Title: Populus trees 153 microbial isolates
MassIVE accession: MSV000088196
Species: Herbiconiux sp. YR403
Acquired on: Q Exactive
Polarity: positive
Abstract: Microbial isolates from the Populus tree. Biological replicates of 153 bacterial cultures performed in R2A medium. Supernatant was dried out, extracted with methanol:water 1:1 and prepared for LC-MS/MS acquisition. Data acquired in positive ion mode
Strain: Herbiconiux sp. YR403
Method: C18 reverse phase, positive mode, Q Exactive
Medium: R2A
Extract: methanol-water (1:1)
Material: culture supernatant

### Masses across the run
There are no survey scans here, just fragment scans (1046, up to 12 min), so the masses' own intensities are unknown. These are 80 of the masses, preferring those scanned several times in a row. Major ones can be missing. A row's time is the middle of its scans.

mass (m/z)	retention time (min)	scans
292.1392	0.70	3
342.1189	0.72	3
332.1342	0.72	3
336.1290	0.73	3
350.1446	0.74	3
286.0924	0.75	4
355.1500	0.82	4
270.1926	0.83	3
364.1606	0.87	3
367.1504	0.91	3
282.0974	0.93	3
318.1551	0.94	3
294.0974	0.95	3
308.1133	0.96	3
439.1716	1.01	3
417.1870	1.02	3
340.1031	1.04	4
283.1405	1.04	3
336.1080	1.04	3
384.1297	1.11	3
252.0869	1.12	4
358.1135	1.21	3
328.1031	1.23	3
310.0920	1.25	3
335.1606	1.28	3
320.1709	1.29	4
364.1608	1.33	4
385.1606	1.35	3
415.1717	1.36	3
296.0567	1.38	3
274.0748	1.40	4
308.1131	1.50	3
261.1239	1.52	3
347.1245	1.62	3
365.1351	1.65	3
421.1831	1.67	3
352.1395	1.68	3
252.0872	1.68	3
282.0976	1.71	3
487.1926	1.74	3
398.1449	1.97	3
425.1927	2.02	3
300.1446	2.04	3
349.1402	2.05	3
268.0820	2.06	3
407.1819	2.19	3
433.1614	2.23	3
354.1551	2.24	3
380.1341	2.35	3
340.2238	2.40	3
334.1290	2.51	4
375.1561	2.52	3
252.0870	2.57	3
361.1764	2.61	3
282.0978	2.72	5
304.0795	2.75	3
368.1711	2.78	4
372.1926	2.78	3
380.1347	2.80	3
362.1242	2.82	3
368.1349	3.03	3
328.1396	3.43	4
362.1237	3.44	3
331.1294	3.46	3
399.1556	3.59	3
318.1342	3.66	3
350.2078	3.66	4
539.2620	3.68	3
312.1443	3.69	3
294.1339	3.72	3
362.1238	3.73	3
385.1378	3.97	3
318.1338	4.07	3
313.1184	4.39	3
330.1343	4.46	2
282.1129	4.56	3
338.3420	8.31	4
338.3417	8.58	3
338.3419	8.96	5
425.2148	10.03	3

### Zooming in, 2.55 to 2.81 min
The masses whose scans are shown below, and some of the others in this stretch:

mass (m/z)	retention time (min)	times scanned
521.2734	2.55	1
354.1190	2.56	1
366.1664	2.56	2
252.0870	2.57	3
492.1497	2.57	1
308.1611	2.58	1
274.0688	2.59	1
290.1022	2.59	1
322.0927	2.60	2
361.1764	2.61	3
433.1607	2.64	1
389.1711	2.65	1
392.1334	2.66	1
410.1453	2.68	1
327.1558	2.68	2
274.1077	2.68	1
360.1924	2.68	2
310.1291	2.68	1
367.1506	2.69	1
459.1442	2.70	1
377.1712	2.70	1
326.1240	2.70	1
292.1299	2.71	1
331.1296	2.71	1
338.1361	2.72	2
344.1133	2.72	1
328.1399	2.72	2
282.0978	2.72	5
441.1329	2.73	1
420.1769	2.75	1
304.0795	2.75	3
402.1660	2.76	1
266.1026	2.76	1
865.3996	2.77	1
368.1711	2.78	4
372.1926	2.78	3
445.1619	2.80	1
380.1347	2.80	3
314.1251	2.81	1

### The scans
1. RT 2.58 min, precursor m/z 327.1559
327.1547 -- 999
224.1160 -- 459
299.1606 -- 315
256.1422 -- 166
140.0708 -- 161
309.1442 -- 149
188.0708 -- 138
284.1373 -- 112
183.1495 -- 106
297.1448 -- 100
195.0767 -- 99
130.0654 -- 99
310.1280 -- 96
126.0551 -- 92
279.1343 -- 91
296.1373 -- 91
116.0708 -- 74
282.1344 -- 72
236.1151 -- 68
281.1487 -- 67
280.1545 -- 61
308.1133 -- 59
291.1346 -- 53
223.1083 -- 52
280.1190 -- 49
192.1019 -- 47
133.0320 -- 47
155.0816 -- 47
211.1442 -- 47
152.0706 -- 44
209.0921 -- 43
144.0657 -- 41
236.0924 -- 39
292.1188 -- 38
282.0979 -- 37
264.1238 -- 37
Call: Best ion formula, uncertain: C15H23N2O6+.
Annotated peaks: 327.1547 C15H23N2O6+ precursor | 310.1280 C15H20NO6+ | 309.1442 C15H21N2O5+ | 299.1606 C14H23N2O5+ | 297.1448 C14H21N2O5+ | 296.1373 C14H20N2O5+• | 292.1188 C15H18NO5+ | 291.1346 C15H19N2O4+ | 284.1373 C13H20N2O5+• | 282.1344 C14H20NO5+ | 282.0979 C13H16NO6+ | 280.1190 C14H18NO5+ | 279.1343 C14H19N2O4+ | 264.1238 C14H18NO4+ | 256.1422 C12H20N2O4+• | 236.1151 C12H16N2O3+• | 236.0924 C12H14NO4+ | 224.1160 C11H16N2O3+• | 223.1083 C11H15N2O3+ | 211.1442 C11H19N2O2+ | 209.0921 C10H13N2O3+ | 195.0767 C9H11N2O3+ | 192.1019 C11H14NO2+ | 183.1495 C10H19N2O+ | 155.0816 C7H11N2O2+ | 152.0706 C8H10NO2+ | 144.0657 C6H10NO3+ | 140.0708 C7H10NO2+ | 130.0654 C9H8N+ | 116.0708 C5H10NO2+

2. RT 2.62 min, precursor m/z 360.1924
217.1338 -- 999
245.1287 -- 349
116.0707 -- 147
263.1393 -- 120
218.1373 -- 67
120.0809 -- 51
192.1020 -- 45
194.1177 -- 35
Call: Likely Pro-Phe-Pro, O=C(NC(Cc1ccccc1)C(=O)N1CCCC1C(=O)O)C1CCCN1 or a close isomer (C19H25N3O4, [M+H]+). Likely class: Polypeptides.
Annotated peaks: 263.1393 C14H19N2O3+ | 245.1287 C14H17N2O2+ | 217.1338 C13H17N2O+ | 192.1020 C11H14NO2+ | 120.0809 C8H10N+ | 116.0707 C5H10NO2+

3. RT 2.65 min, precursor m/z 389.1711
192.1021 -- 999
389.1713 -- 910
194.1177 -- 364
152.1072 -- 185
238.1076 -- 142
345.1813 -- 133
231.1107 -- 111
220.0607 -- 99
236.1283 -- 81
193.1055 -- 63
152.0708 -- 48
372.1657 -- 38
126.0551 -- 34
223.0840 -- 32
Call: Best ion formula, uncertain: C20H25N2O6+.
Annotated peaks: 389.1713 C20H25N2O6+ precursor | 345.1813 C19H25N2O4+ | 238.1076 C12H16NO4+ | 236.1283 C13H18NO3+ | 220.0607 C11H10NO4+ | 194.1177 C11H16NO2+ | 192.1021 C11H14NO2+ | 152.1072 C9H14NO+ | 152.0708 C8H10NO2+

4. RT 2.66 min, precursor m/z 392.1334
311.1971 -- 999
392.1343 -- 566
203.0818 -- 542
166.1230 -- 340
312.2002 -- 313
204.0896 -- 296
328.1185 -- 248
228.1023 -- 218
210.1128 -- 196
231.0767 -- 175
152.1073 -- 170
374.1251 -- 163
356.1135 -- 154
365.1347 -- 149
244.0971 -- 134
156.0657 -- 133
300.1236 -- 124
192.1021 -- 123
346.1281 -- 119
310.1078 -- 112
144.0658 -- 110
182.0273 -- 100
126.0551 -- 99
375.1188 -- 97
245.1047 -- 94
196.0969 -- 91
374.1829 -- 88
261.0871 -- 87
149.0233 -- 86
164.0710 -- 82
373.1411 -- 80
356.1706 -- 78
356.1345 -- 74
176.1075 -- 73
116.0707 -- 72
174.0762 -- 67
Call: Precursor loses 2 H2O to 356.1135, CH2O2 to 346.1281, CH2O2 + H2O to 328.1185. Fragments with one fitting formula: 166.1230 C10H16NO+, 156.0657 C7H10NO3+, 152.1073 C9H14NO+, 144.0658 C6H10NO3+, 116.0707 C5H10NO2+.

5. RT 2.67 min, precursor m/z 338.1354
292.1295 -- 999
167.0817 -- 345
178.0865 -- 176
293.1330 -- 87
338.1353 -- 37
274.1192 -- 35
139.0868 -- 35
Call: Precursor loses CH2O2 to 292.1295. Formula candidates: C15H20N3O6+, score 0.73. Top candidate: [M+H]+ of C15H19N3O6. If C15H20N3O6+: fragments: 292.1295 C14H18N3O4+, 178.0865 C10H12NO2+, 167.0817 C8H11N2O2+.

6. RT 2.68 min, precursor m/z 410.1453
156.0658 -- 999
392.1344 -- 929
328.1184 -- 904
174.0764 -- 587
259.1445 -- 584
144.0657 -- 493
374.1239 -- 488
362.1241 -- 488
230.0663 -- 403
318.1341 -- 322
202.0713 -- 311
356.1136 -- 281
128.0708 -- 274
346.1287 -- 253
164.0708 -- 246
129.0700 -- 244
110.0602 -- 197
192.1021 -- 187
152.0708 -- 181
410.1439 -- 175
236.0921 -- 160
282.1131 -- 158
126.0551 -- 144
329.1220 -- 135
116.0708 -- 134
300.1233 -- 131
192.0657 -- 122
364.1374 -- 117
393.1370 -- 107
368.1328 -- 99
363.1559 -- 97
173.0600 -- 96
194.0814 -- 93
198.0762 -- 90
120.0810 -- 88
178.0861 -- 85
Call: Ion formula C19H24NO9+; adduct and structure open.
Annotated peaks: 410.1439 C19H24NO9+ precursor | 392.1344 C19H22NO8+ | 374.1239 C19H20NO7+ | 362.1241 C18H20NO7+ | 356.1136 C19H18NO6+ | 346.1287 C18H20NO6+ | 328.1184 C18H18NO5+ | 318.1341 C17H20NO5+ | 300.1233 C17H18NO4+ | 282.1131 C17H16NO3+ | 236.0921 C12H14NO4+ | 230.0663 C9H12NO6+ | 202.0713 C8H12NO5+ | 198.0762 C9H12NO4+ | 194.0814 C10H12NO3+ | 192.1021 C11H14NO2+ | 192.0657 C10H10NO3+ | 178.0861 C10H12NO2+ | 174.0764 C7H12NO4+ | 173.0600 C11H9O2+ | 164.0708 C9H10NO2+ | 156.0658 C7H10NO3+ | 152.0708 C8H10NO2+ | 144.0657 C6H10NO3+ | 129.0700 C10H9+ | 128.0708 C6H10NO2+ | 120.0810 C8H10N+ | 116.0708 C5H10NO2+ | 110.0602 C6H8NO+

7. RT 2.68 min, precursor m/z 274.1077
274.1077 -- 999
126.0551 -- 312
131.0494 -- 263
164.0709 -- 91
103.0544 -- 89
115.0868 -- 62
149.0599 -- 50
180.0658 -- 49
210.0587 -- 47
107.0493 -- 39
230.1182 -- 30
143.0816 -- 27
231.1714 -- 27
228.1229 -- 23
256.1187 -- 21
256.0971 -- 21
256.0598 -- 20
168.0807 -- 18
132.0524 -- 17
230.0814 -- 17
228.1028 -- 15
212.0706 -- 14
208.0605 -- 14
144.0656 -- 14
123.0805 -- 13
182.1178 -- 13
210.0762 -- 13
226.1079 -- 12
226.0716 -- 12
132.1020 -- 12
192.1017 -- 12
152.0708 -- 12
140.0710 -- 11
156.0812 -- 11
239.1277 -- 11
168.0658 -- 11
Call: Ion formula C15H16NO4+; adduct and structure open.
Annotated peaks: 274.1077 C15H16NO4+ precursor | 256.0971 C15H14NO3+ | 230.1182 C14H16NO2+ | 230.0814 C13H12NO3+ | 228.1028 C14H14NO2+ | 212.0706 C13H10NO2+ | 210.0762 C10H12NO4+ | 208.0605 C10H10NO4+ | 180.0658 C9H10NO3+ | 168.0807 C12H10N+ | 164.0709 C9H10NO2+ | 149.0599 C9H9O2+ | 144.0656 C6H10NO3+ | 131.0494 C9H7O+ | 123.0805 C8H11O+ | 107.0493 C7H7O+ | 103.0544 C8H7+

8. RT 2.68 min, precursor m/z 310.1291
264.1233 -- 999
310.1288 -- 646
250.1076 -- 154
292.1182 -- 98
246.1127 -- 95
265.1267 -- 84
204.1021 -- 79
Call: Ion formula C15H20NO6+; adduct and structure open.
Annotated peaks: 310.1288 C15H20NO6+ precursor | 292.1182 C15H18NO5+ | 264.1233 C14H18NO4+ | 250.1076 C13H16NO4+ | 246.1127 C14H16NO3+ | 204.1021 C12H14NO2+

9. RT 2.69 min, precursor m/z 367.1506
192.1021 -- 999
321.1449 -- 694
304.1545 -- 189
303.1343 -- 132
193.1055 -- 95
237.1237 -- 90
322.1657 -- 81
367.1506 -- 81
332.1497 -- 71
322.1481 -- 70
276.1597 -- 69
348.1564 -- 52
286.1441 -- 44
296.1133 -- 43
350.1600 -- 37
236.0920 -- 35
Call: C17H23N2O7+; most likely C17H22N2O7 as [M+H]+. No structure assigned.
Annotated peaks: 367.1506 C17H23N2O7+ precursor | 321.1449 C16H21N2O5+ | 303.1343 C16H19N2O4+ | 296.1133 C14H18NO6+ | 276.1597 C16H22NO3+ | 237.1237 C12H17N2O3+ | 192.1021 C11H14NO2+

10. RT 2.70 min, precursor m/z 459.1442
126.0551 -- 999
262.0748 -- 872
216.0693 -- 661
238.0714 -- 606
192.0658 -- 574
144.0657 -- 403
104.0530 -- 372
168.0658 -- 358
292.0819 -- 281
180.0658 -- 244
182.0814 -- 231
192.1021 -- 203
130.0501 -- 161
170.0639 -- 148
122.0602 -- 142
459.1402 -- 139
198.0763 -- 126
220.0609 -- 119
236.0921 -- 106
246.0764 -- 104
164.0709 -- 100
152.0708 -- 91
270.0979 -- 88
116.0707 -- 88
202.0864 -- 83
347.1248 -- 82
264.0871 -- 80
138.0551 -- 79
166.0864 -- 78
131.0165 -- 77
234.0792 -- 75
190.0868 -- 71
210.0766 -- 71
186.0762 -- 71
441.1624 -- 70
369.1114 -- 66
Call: Fragments with one fitting formula: 168.0658 C8H10NO3+, 152.0708 C8H10NO2+, 144.0657 C6H10NO3+, 138.0551 C7H8NO2+, 130.0501 C5H8NO3+, 122.0602 C7H8NO+, 116.0707 C5H10NO2+. Formula candidates: C19H27N2O9S+, score 0.28.

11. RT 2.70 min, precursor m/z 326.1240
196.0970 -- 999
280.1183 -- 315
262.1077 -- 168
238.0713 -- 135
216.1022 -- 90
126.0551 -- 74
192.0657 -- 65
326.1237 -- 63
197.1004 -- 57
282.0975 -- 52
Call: Ion formula C15H20NO7+; adduct and structure open. Likely class: Carboxylic acids and derivatives.
Annotated peaks: 326.1237 C15H20NO7+ precursor | 282.0975 C13H16NO6+ | 280.1183 C14H18NO5+ | 262.1077 C14H16NO4+ | 238.0713 C11H12NO5+ | 216.1022 C13H14NO2+ | 196.0970 C10H14NO3+ | 192.0657 C10H10NO3+

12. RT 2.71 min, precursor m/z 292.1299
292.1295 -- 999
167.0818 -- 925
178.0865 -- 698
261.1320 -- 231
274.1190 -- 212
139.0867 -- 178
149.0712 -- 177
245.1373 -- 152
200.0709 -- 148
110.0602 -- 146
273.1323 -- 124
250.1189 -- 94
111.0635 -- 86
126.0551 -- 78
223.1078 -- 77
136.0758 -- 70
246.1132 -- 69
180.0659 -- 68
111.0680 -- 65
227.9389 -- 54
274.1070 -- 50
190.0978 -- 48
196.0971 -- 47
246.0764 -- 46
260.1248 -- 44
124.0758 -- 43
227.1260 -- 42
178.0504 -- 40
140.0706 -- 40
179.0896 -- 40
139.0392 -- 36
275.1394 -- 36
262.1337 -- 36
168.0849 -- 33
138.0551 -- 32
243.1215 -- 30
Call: Precursor loses H2O to 274.1190, C2H2O to 250.1189. Fragments with one fitting formula: 167.0818 C8H11N2O2+, 139.0867 C7H11N2O+, 136.0758 C8H10NO+, 110.0602 C6H8NO+. Formula candidates: C14H18N3O4+, score 0.27.

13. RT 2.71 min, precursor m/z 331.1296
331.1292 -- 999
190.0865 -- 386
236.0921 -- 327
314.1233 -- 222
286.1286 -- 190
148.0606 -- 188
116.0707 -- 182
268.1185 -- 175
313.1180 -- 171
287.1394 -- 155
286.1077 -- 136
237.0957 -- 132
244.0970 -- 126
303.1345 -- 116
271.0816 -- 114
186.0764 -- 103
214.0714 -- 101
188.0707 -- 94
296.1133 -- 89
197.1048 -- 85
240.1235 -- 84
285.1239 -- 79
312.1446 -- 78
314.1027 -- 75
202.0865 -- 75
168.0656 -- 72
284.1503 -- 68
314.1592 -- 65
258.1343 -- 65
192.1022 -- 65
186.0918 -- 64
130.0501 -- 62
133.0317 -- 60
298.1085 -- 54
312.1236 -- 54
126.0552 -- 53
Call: Best ion formula, uncertain: C17H19N2O5+.
Annotated peaks: 331.1292 C17H19N2O5+ precursor | 314.1027 C17H16NO5+ | 313.1180 C17H17N2O4+ | 303.1345 C16H19N2O4+ | 287.1394 C16H19N2O3+ | 286.1077 C16H16NO4+ | 285.1239 C16H17N2O3+ | 244.0970 C14H14NO3+ | 236.0921 C12H14NO4+ | 214.0714 C9H12NO5+ | 202.0865 C12H12NO2+ | 197.1048 C10H15NO3+• | 192.1022 C11H14NO2+ | 190.0865 C11H12NO2+ | 188.0707 C11H10NO2+ | 186.0918 C12H12NO+ | 186.0764 C8H12NO4+ | 168.0656 C8H10NO3+ | 148.0606 C5H10NO4+ | 130.0501 C5H8NO3+ | 116.0707 C5H10NO2+

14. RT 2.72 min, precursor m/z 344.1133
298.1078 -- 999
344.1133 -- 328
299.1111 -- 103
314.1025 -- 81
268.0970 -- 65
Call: Ion formula C18H18NO6+; adduct and structure open.
Annotated peaks: 344.1133 C18H18NO6+ precursor | 314.1025 C17H16NO5+ | 298.1078 C17H16NO4+ | 268.0970 C16H14NO3+

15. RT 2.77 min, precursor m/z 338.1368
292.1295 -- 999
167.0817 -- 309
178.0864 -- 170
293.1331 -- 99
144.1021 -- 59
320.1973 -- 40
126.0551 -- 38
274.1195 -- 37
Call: Fragments with one fitting formula: 167.0817 C8H11N2O2+, 144.1021 C7H14NO2+.

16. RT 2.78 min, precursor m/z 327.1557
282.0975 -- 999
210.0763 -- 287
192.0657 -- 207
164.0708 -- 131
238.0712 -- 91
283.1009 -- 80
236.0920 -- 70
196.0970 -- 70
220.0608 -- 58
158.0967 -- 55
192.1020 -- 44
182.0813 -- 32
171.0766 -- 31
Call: Best ion formula, uncertain: C15H23N2O6+.
Annotated peaks: 282.0975 C13H16NO6+ | 238.0712 C11H12NO5+ | 236.0920 C12H14NO4+ | 210.0763 C10H12NO4+ | 196.0970 C10H14NO3+ | 192.1020 C11H14NO2+ | 192.0657 C10H10NO3+ | 164.0708 C9H10NO2+ | 158.0967 C11H12N+

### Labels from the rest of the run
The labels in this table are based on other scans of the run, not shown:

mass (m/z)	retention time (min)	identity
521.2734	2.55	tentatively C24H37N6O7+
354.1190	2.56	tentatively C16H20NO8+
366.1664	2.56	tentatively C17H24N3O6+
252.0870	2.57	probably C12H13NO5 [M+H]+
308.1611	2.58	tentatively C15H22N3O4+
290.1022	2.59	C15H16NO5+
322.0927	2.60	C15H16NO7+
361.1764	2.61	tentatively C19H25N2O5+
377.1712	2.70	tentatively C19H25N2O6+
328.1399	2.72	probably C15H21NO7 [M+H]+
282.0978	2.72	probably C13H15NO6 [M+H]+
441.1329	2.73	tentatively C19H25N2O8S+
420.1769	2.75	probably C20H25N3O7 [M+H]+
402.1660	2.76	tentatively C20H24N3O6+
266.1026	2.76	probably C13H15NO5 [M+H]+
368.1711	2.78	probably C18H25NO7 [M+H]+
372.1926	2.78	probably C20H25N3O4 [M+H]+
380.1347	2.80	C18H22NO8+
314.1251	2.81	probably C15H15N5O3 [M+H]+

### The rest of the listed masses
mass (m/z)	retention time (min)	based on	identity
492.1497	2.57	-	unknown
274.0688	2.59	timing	probably [M+Na]+ of the molecule that gives 252.0870 (C12H13NO5)
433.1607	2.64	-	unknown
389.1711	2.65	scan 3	tentatively C20H25N2O6+
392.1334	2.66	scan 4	unknown
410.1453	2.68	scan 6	C19H24NO9+
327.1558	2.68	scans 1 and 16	tentatively C15H23N2O6+
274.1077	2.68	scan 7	C15H16NO4+
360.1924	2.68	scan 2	likely Pro-Phe-Pro or an isomer, C19H25N3O4 [M+H]+
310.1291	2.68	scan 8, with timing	probably [M+H-H2O]+ of the molecule that gives 328.1399 (C15H21NO7)
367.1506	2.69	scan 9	probably C17H22N2O7 [M+H]+
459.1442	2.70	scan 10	unknown
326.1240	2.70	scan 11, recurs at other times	C15H20NO7+ (perhaps background, or a peak's tail)
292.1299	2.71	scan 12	unknown
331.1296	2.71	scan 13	tentatively C17H19N2O5+
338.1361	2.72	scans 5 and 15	unknown
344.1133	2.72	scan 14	C18H18NO6+
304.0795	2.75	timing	probably [M+Na]+ of the molecule that gives 282.0978 (C13H15NO6)
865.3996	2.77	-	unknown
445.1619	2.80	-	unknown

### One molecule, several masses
- At 2.57 min, 2 masses probably come from one molecule, C12H13NO5: 252.0870 [M+H]+ and 274.0688 [M+Na]+.
- At 2.72 min, 2 masses probably come from one molecule, C15H21NO7: 328.1399 [M+H]+ and 310.1291 [M+H-H2O]+.
- At 2.72 min, 2 masses probably come from one molecule, C13H15NO6: 282.0978 [M+H]+ and 304.0795 [M+Na]+.